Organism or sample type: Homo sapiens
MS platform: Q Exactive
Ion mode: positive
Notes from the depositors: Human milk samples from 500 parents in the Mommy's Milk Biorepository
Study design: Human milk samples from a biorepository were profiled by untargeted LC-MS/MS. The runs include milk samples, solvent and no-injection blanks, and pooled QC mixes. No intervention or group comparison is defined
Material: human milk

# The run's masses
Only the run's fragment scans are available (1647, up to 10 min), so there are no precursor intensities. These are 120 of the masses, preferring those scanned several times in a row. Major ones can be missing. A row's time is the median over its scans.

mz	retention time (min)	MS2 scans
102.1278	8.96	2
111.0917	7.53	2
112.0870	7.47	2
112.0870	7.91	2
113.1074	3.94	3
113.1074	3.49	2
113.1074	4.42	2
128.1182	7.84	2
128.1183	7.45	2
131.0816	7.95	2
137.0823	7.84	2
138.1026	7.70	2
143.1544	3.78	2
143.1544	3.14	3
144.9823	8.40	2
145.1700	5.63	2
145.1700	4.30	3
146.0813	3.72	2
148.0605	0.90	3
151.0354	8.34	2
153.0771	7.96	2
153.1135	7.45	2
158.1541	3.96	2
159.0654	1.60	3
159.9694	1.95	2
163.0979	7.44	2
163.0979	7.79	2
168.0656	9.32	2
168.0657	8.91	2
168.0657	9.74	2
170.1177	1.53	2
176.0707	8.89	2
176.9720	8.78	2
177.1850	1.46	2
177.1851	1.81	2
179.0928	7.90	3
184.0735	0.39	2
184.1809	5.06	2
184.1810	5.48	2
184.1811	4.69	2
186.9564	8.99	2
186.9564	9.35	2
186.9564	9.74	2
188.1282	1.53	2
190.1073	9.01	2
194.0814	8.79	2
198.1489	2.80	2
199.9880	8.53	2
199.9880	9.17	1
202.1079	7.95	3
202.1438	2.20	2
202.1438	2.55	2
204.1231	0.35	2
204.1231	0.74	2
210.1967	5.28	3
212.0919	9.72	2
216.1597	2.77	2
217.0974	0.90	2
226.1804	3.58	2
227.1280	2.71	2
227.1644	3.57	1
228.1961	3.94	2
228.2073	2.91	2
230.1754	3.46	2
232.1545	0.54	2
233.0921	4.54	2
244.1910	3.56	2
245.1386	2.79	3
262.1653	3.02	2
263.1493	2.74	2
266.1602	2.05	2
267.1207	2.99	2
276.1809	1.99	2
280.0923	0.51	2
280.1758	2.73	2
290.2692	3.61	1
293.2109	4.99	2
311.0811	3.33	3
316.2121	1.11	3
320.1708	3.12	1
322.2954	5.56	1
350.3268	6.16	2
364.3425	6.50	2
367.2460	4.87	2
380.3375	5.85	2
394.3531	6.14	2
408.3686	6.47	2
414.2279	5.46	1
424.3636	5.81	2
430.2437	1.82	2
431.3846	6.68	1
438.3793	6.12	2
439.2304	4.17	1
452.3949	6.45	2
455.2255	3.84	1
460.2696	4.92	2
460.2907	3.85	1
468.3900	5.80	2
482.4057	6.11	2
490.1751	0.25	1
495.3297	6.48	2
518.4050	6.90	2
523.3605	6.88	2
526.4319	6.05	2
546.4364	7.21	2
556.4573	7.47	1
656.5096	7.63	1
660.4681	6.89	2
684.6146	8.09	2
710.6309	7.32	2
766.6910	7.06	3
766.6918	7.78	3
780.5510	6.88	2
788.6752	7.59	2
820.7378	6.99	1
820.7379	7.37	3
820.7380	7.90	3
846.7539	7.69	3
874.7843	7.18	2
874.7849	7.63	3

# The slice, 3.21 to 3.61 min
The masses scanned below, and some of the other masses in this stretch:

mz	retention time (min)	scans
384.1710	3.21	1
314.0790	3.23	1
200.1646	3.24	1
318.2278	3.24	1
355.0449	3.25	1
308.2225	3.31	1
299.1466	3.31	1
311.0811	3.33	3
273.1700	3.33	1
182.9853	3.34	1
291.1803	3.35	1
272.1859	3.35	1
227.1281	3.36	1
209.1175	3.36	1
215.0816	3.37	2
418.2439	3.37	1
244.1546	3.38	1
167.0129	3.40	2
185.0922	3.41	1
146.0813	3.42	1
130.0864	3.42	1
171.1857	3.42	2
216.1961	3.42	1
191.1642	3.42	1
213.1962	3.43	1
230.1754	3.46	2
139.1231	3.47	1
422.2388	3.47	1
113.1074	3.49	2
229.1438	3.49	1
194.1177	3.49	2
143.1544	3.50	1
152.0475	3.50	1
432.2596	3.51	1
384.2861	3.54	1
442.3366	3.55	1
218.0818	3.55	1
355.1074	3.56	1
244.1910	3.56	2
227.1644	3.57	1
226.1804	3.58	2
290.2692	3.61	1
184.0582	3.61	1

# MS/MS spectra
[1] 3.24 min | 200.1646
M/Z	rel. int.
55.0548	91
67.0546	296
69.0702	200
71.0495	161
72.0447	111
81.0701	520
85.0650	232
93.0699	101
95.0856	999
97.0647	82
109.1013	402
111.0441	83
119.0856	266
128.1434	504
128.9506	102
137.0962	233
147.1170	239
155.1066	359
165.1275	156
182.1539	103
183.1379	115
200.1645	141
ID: The ion is C11H22NO2+. Confidence 0.99.
Peaks: 55.0548 C4H7+; 67.0546 C5H7+; 69.0702 C5H9+; 71.0495 C4H7O+; 81.0701 C6H9+; 85.0650 C5H9O+; 93.0699 C7H9+; 95.0856 C7H11+; 97.0647 C6H9O+; 109.1013 C8H13+; 119.0856 C9H11+; 137.0962 C9H13O+; 147.1170 C11H15+; 155.1066 C9H15O2+; 165.1275 C11H17O+; 182.1539 C11H20NO+; 183.1379 C11H19O2+; 200.1645 C11H22NO2+ precursor

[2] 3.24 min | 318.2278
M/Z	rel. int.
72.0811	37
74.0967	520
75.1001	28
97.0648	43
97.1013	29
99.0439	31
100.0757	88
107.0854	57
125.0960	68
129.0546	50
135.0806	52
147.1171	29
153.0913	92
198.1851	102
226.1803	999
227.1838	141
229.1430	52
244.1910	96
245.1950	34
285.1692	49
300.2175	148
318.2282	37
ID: Likely formula C16H31NO5 ([M+H]+, ion C16H32NO5+). Confidence 0.99.
Peaks: 74.0967 C4H12N+; 97.0648 C6H9O+; 100.0757 C5H10NO+; 107.0854 C8H11+; 125.0960 C8H13O+; 129.0546 C6H9O3+; 135.0806 C9H11O+; 153.0913 C9H13O2+; 198.1851 C12H24NO+; 226.1803 C13H24NO2+; 229.1430 C12H21O4+; 244.1910 C13H26NO3+; 300.2175 C16H30NO4+; 318.2282 C16H32NO5+ precursor
Possible structures for C16H31NO5 [M+H]+ (probability): CCN(CC)C(=O)CCCCCCCC(=O)OCC(O)CO (in silico), p=11%; not listed, p=89%

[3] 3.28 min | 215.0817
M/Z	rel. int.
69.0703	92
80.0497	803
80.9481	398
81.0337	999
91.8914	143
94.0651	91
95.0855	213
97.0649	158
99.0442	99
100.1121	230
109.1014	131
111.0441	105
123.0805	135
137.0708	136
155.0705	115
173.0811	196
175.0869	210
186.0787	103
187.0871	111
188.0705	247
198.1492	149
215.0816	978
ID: The ion is C12H11N2O2+. This scan alone may not settle the call. Confidence 0.96.
Peaks: 80.0497 C5H6N+; 81.0337 C5H5O+; 94.0651 C6H8N+; 99.0442 C5H7O2+; 111.0441 C6H7O2+; 186.0787 C11H10N2O+•; 187.0871 C11H11N2O+; 188.0705 C11H10NO2+; 215.0816 C12H11N2O2+ precursor

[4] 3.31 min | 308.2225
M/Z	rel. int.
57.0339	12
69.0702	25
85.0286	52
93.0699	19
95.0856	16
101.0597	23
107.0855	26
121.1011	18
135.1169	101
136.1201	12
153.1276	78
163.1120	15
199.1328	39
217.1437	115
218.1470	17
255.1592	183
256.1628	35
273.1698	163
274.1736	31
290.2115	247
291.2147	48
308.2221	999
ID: Likely formula C18H29NO3 ([M+H]+, ion C18H30NO3+).

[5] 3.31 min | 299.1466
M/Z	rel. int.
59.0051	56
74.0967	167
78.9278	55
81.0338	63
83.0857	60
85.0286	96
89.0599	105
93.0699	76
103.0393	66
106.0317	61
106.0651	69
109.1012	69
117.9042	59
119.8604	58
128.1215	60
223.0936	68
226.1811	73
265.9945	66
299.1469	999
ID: The ion is C13H24NaO6+. Another ion of the same compound would help confirm this.

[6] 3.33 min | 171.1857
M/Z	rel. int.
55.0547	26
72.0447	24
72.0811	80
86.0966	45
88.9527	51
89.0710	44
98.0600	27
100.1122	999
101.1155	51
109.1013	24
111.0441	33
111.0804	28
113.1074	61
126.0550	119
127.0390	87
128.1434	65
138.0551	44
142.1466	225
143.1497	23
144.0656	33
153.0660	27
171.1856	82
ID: Likely formula C10H22N2 ([M+H]+, ion C10H23N2+). Confidence 0.89.
Peaks: 72.0811 C4H10N+; 86.0966 C5H12N+; 100.1122 C6H14N+; 113.1074 C6H13N2+; 128.1434 C8H18N+; 171.1856 C10H23N2+ precursor

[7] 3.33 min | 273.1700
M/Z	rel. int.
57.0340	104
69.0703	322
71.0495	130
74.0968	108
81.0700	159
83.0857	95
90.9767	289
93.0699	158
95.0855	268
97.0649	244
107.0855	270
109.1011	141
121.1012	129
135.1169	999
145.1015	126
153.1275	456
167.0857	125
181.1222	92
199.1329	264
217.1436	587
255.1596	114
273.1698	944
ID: The ion is C14H25O5+. Confidence 0.99.
Peaks: 57.0340 C3H5O+; 69.0703 C5H9+; 71.0495 C4H7O+; 81.0700 C6H9+; 83.0857 C6H11+; 93.0699 C7H9+; 95.0855 C7H11+; 97.0649 C6H9O+; 107.0855 C8H11+; 109.1011 C8H13+; 121.1012 C9H13+; 135.1169 C10H15+; 145.1015 C11H13+; 153.1275 C10H17O+; 181.1222 C11H17O2+; 199.1329 C11H19O3+; 217.1436 C11H21O4+; 255.1596 C14H23O4+; 273.1698 C14H25O5+ precursor

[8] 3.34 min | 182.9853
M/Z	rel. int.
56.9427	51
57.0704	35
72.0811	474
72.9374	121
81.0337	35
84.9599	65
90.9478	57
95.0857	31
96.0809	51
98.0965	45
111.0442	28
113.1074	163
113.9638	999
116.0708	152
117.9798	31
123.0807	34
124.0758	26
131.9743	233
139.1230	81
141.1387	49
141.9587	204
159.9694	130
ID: Likely inorganic or metal-containing ion. Confidence 0.80.

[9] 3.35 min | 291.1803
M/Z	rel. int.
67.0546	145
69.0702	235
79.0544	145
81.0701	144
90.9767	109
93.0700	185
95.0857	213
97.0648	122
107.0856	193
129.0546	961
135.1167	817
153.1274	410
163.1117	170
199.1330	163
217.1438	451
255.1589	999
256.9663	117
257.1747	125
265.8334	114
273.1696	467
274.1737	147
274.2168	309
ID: Tentatively the lipid MG 11:1;O2 (C14H26O6, [M+H]+). Confidence 0.69.
Peaks: 67.0546 C5H7+; 69.0702 C5H9+; 79.0544 C6H7+; 81.0701 C6H9+; 93.0700 C7H9+; 95.0857 C7H11+; 97.0648 C6H9O+; 107.0856 C8H11+; 129.0546 C6H9O3+; 135.1167 C10H15+; 153.1274 C10H17O+; 163.1117 C11H15O+; 199.1330 C11H19O3+; 217.1438 C11H21O4+; 255.1589 C14H23O4+; 273.1696 C14H25O5+

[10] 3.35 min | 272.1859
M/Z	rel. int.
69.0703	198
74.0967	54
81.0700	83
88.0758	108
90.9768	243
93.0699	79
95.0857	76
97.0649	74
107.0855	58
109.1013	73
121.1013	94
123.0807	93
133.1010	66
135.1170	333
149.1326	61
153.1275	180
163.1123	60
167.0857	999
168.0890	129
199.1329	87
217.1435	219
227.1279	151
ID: The ion is C14H26NO4+. This scan alone may not settle the call. Some main peaks are unassigned, so the spectrum may be mixed.

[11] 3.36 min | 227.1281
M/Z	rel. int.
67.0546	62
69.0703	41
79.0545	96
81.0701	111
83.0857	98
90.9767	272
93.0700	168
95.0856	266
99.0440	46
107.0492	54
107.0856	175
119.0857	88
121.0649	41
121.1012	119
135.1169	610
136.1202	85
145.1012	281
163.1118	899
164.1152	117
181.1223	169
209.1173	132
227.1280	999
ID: The ion is C12H19O4+. Confidence 1.00.
Peaks: 67.0546 C5H7+; 69.0703 C5H9+; 79.0545 C6H7+; 81.0701 C6H9+; 83.0857 C6H11+; 93.0700 C7H9+; 95.0856 C7H11+; 99.0440 C5H7O2+; 107.0492 C7H7O+; 107.0856 C8H11+; 119.0857 C9H11+; 121.0649 C8H9O+; 121.1012 C9H13+; 135.1169 C10H15+; 145.1012 C11H13+; 163.1118 C11H15O+; 181.1223 C11H17O2+; 209.1173 C12H17O3+; 227.1280 C12H19O4+ precursor

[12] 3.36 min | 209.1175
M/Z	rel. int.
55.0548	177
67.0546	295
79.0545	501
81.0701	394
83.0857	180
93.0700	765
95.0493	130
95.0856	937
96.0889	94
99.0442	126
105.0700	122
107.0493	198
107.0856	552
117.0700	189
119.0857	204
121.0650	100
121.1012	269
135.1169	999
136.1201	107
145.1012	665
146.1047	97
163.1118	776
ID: The ion is C12H17O3+. Confidence 1.00.
Peaks: 55.0548 C4H7+; 67.0546 C5H7+; 79.0545 C6H7+; 81.0701 C6H9+; 83.0857 C6H11+; 93.0700 C7H9+; 95.0493 C6H7O+; 95.0856 C7H11+; 99.0442 C5H7O2+; 105.0700 C8H9+; 107.0493 C7H7O+; 107.0856 C8H11+; 117.0700 C9H9+; 119.0857 C9H11+; 121.0650 C8H9O+; 121.1012 C9H13+; 135.1169 C10H15+; 145.1012 C11H13+; 163.1118 C11H15O+

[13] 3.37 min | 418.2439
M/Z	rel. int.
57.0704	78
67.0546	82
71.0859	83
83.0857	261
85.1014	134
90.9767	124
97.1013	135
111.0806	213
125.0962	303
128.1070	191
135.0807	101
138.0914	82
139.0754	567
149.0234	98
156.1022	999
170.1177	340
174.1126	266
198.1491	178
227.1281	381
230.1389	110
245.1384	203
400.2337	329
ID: The ion is C20H36NO8+. Confidence 1.00.
Peaks: 57.0704 C4H9+; 67.0546 C5H7+; 71.0859 C5H11+; 83.0857 C6H11+; 85.1014 C6H13+; 97.1013 C7H13+; 111.0806 C7H11O+; 125.0962 C8H13O+; 128.1070 C7H14NO+; 135.0807 C9H11O+; 138.0914 C8H12NO+; 139.0754 C8H11O2+; 149.0234 C8H5O3+; 156.1022 C8H14NO2+; 170.1177 C9H16NO2+; 174.1126 C8H16NO3+; 198.1491 C11H20NO2+; 227.1281 C12H19O4+; 230.1389 C11H20NO4+; 245.1384 C12H21O5+; 400.2337 C20H34NO7+

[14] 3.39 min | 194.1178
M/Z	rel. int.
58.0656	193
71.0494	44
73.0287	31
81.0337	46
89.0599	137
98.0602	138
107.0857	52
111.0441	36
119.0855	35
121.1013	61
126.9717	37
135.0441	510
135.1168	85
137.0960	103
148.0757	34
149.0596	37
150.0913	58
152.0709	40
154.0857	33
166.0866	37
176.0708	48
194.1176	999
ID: Likely formula C11H15NO2 ([M+H]+, ion C11H16NO2+). Confidence 0.85.
Peaks: 58.0656 C3H8N+; 71.0494 C4H7O+; 73.0287 C3H5O2+; 81.0337 C5H5O+; 98.0602 C5H8NO+; 107.0857 C8H11+; 111.0441 C6H7O2+; 119.0855 C9H11+; 121.1013 C9H13+; 135.0441 C8H7O2+; 135.1168 C10H15+; 137.0960 C9H13O+; 148.0757 C9H10NO+; 149.0596 C9H9O2+; 150.0913 C9H12NO+; 152.0709 C8H10NO2+; 154.0857 C8H12NO2+; 166.0866 C9H12NO2+; 194.1176 C11H16NO2+ precursor
Possible structures (probability): 3,4-Methylenedioxy-N-methylamphetamine (MDMA), CNC(C)Cc1ccc2c(c1)OCO2 as [M+H]+, p=46%; (4-carboxyphenyl)methyl-trimethylazanium, C[N+](C)(C)Cc1ccc(C(=O)O)cc1 as [M]+, p=4%; 1,3-Benzodioxolylbutanamine, CCC(N)Cc1ccc2c(c1)OCO2 as [M+H]+, p=3%; not listed, p=47%

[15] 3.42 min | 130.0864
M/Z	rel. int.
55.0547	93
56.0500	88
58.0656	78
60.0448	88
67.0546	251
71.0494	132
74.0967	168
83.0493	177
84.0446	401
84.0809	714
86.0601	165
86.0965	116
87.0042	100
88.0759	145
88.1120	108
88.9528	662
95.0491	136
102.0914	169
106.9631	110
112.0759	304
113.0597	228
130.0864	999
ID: Likely formula C6H11NO2 ([M+H]+, ion C6H12NO2+). Confidence 0.80.
Peaks: 55.0547 C4H7+; 56.0500 C3H6N+; 58.0656 C3H8N+; 60.0448 C2H6NO+; 67.0546 C5H7+; 71.0494 C4H7O+; 74.0967 C4H12N+; 83.0493 C5H7O+; 84.0446 C4H6NO+; 84.0809 C5H10N+; 86.0601 C4H8NO+; 86.0965 C5H12N+; 88.0759 C4H10NO+; 95.0491 C6H7O+; 102.0914 C5H12NO+; 112.0759 C6H10NO+; 113.0597 C6H9O2+; 130.0864 C6H12NO2+ precursor

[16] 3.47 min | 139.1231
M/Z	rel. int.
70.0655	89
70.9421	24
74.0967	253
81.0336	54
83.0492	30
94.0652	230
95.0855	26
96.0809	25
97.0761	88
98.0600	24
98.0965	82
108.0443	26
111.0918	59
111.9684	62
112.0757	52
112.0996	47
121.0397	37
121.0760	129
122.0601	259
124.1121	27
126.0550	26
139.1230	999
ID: Best ion formula, uncertain: C8H15N2+. Confidence 0.85.
Peaks: 70.0655 C4H8N+; 74.0967 C4H12N+; 94.0652 C6H8N+; 95.0855 C7H11+; 96.0809 C6H10N+; 97.0761 C5H9N2+; 98.0965 C6H12N+; 111.0918 C6H11N2+; 139.1230 C8H15N2+ precursor

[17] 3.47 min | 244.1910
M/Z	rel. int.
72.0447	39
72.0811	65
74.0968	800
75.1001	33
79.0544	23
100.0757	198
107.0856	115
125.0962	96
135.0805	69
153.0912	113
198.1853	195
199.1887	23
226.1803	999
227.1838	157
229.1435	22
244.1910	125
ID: [M+H]+ of C13H25NO3; best candidate, uncertain: 9-(diethylamino)-9-oxononanoic acid, CCN(CC)C(=O)CCCCCCCC(=O)O. Confidence 0.67. Class: Fatty Acyls.
Peaks: 72.0811 C4H10N+; 74.0968 C4H12N+; 100.0757 C5H10NO+; 107.0856 C8H11+; 125.0962 C8H13O+; 198.1853 C12H24NO+; 226.1803 C13H24NO2+; 244.1910 C13H26NO3+ precursor
Possible structures for C13H25NO3 [M+H]+ (probability): 9-(diethylamino)-9-oxononanoic acid, CCN(CC)C(=O)CCCCCCCC(=O)O, p=67%; not listed, p=33%

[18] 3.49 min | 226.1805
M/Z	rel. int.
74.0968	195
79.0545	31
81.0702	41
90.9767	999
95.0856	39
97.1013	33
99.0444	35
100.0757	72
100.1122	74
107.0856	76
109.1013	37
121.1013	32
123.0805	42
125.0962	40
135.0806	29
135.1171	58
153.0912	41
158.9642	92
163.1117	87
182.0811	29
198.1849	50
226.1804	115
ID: The ion is C13H24NO2+. This scan alone may not settle the call. Some main peaks are unassigned, so the spectrum may be mixed.

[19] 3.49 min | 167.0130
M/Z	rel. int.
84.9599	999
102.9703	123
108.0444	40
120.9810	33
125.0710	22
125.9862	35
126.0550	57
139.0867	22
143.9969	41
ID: Likely calcium adduct ion: CaC5H7N2O2+. Confidence 0.65.

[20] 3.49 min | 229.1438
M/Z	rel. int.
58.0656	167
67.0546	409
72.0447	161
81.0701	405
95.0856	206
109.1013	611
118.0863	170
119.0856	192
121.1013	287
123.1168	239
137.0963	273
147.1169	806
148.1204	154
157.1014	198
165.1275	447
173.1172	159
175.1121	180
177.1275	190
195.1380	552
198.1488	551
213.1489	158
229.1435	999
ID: The ion is C12H21O4+. Confidence 1.00.
Peaks: 67.0546 C5H7+; 81.0701 C6H9+; 95.0856 C7H11+; 109.1013 C8H13+; 119.0856 C9H11+; 121.1013 C9H13+; 123.1168 C9H15+; 137.0963 C9H13O+; 147.1169 C11H15+; 157.1014 C12H13+; 165.1275 C11H17O+; 173.1172 C9H17O3+; 175.1121 C12H15O+; 229.1435 C12H21O4+ precursor

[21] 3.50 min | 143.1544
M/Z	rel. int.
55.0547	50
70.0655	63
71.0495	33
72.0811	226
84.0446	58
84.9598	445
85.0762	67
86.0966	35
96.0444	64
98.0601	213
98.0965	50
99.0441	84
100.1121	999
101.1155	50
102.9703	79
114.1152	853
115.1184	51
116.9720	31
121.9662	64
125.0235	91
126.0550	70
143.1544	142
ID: Likely formula C8H18N2 ([M+H]+, ion C8H19N2+). Confidence 0.81.
Peaks: 55.0547 C4H7+; 70.0655 C4H8N+; 72.0811 C4H10N+; 85.0762 C4H9N2+; 98.0965 C6H12N+; 100.1121 C6H14N+; 143.1544 C8H19N2+ precursor

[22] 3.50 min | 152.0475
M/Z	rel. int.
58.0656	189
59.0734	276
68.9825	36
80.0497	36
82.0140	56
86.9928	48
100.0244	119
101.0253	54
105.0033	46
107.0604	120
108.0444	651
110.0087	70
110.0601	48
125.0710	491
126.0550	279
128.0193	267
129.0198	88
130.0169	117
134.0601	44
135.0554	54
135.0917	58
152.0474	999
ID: By mass alone: 108.0444 C6H6NO+, 80.0497 C5H6N+, 58.0656 C3H8N+. No formula scored well. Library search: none.

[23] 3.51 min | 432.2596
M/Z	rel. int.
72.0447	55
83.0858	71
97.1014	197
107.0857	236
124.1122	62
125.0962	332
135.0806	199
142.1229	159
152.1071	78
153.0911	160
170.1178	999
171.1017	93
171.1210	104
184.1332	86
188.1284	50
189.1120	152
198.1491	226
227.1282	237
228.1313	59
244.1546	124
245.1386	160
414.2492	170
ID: The ion is C21H38NO8+. Confidence 0.93.
Peaks: 72.0447 C3H6NO+; 83.0858 C6H11+; 97.1014 C7H13+; 107.0857 C8H11+; 124.1122 C8H14N+; 125.0962 C8H13O+; 135.0806 C9H11O+; 142.1229 C8H16NO+; 152.1071 C9H14NO+; 153.0911 C9H13O2+; 170.1178 C9H16NO2+; 171.1017 C9H15O3+; 184.1332 C10H18NO2+; 188.1284 C9H18NO3+; 189.1120 C9H17O4+; 198.1491 C11H20NO2+; 227.1282 C12H19O4+; 244.1546 C12H22NO4+; 245.1386 C12H21O5+; 414.2492 C21H36NO7+

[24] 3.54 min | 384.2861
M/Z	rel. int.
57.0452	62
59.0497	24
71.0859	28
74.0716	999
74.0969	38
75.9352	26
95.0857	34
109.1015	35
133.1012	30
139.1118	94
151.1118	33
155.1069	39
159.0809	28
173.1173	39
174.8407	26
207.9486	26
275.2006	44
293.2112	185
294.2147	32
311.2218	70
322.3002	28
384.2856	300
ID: Best ion formula, uncertain: C20H38N3O4+. Confidence 0.76.
Peaks: 57.0452 C2H5N2+; 139.1118 C9H15O+; 275.2006 C18H27O2+; 293.2112 C18H29O3+; 311.2218 C18H31O4+; 384.2856 C20H38N3O4+ precursor

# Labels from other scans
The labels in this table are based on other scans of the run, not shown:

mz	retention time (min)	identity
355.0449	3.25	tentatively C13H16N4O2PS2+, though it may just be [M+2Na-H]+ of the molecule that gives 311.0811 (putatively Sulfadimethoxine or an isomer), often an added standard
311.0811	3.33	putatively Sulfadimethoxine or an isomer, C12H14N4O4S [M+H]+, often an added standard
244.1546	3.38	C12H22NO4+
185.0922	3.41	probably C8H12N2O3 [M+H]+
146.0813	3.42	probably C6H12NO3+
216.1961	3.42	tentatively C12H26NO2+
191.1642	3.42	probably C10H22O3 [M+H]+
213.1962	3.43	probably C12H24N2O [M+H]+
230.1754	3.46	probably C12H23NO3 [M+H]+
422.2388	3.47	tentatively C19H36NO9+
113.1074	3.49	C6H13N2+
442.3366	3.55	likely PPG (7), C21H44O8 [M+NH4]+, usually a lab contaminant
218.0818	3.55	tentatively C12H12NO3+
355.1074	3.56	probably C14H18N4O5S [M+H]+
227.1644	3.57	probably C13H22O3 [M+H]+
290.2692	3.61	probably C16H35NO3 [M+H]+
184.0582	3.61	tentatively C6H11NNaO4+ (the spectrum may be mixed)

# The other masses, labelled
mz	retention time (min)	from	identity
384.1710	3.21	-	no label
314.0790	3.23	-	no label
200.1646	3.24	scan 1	C11H22NO2+
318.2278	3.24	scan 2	probably C16H31NO5 [M+H]+
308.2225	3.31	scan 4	probably C18H29NO3 [M+H]+
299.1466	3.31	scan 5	probably C13H24NaO6+
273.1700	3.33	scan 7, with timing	probably [M+H-H2O]+ of the molecule that gives 291.1803 (tentatively MG 11:1;O2)
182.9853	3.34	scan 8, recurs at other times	probably an inorganic or metal-containing ion (perhaps background, or a peak's tail)
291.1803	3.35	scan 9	tentatively MG 11:1;O2, C14H26O6 [M+H]+
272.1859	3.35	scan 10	probably C14H26NO4+ (the spectrum may be mixed)
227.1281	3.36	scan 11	C12H19O4+
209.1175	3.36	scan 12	C12H17O3+
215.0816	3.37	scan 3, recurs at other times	probably C12H11N2O2+ (perhaps background, or a peak's tail)
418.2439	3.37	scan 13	C20H36NO8+
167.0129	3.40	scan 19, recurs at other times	probably a calcium adduct ion (perhaps background, or a peak's tail)
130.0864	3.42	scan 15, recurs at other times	probably C6H11NO2 [M+H]+ (perhaps background, or a peak's tail)
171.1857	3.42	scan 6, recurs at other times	probably C10H22N2 [M+H]+ (perhaps background, or a peak's tail)
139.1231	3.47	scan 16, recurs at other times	tentatively C8H15N2+ (perhaps background, or a peak's tail)
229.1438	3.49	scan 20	C12H21O4+
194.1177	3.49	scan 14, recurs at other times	probably C11H15NO2 [M+H]+ (perhaps background, or a peak's tail)
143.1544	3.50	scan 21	probably C8H18N2 [M+H]+
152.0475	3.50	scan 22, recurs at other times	no label (perhaps background, or a peak's tail)
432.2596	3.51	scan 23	C21H38NO8+
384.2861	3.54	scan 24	tentatively C20H38N3O4+
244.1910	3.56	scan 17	tentatively 9-(diethylamino)-9-oxononanoic acid, C13H25NO3 [M+H]+
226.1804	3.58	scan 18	probably C13H24NO2+ (the spectrum may be mixed)

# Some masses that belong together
- At 3.35 min, 2 masses probably come from one molecule, tentatively MG 11:1;O2 (C14H26O6): 291.1803 [M+H]+ and 273.1700 [M+H-H2O]+.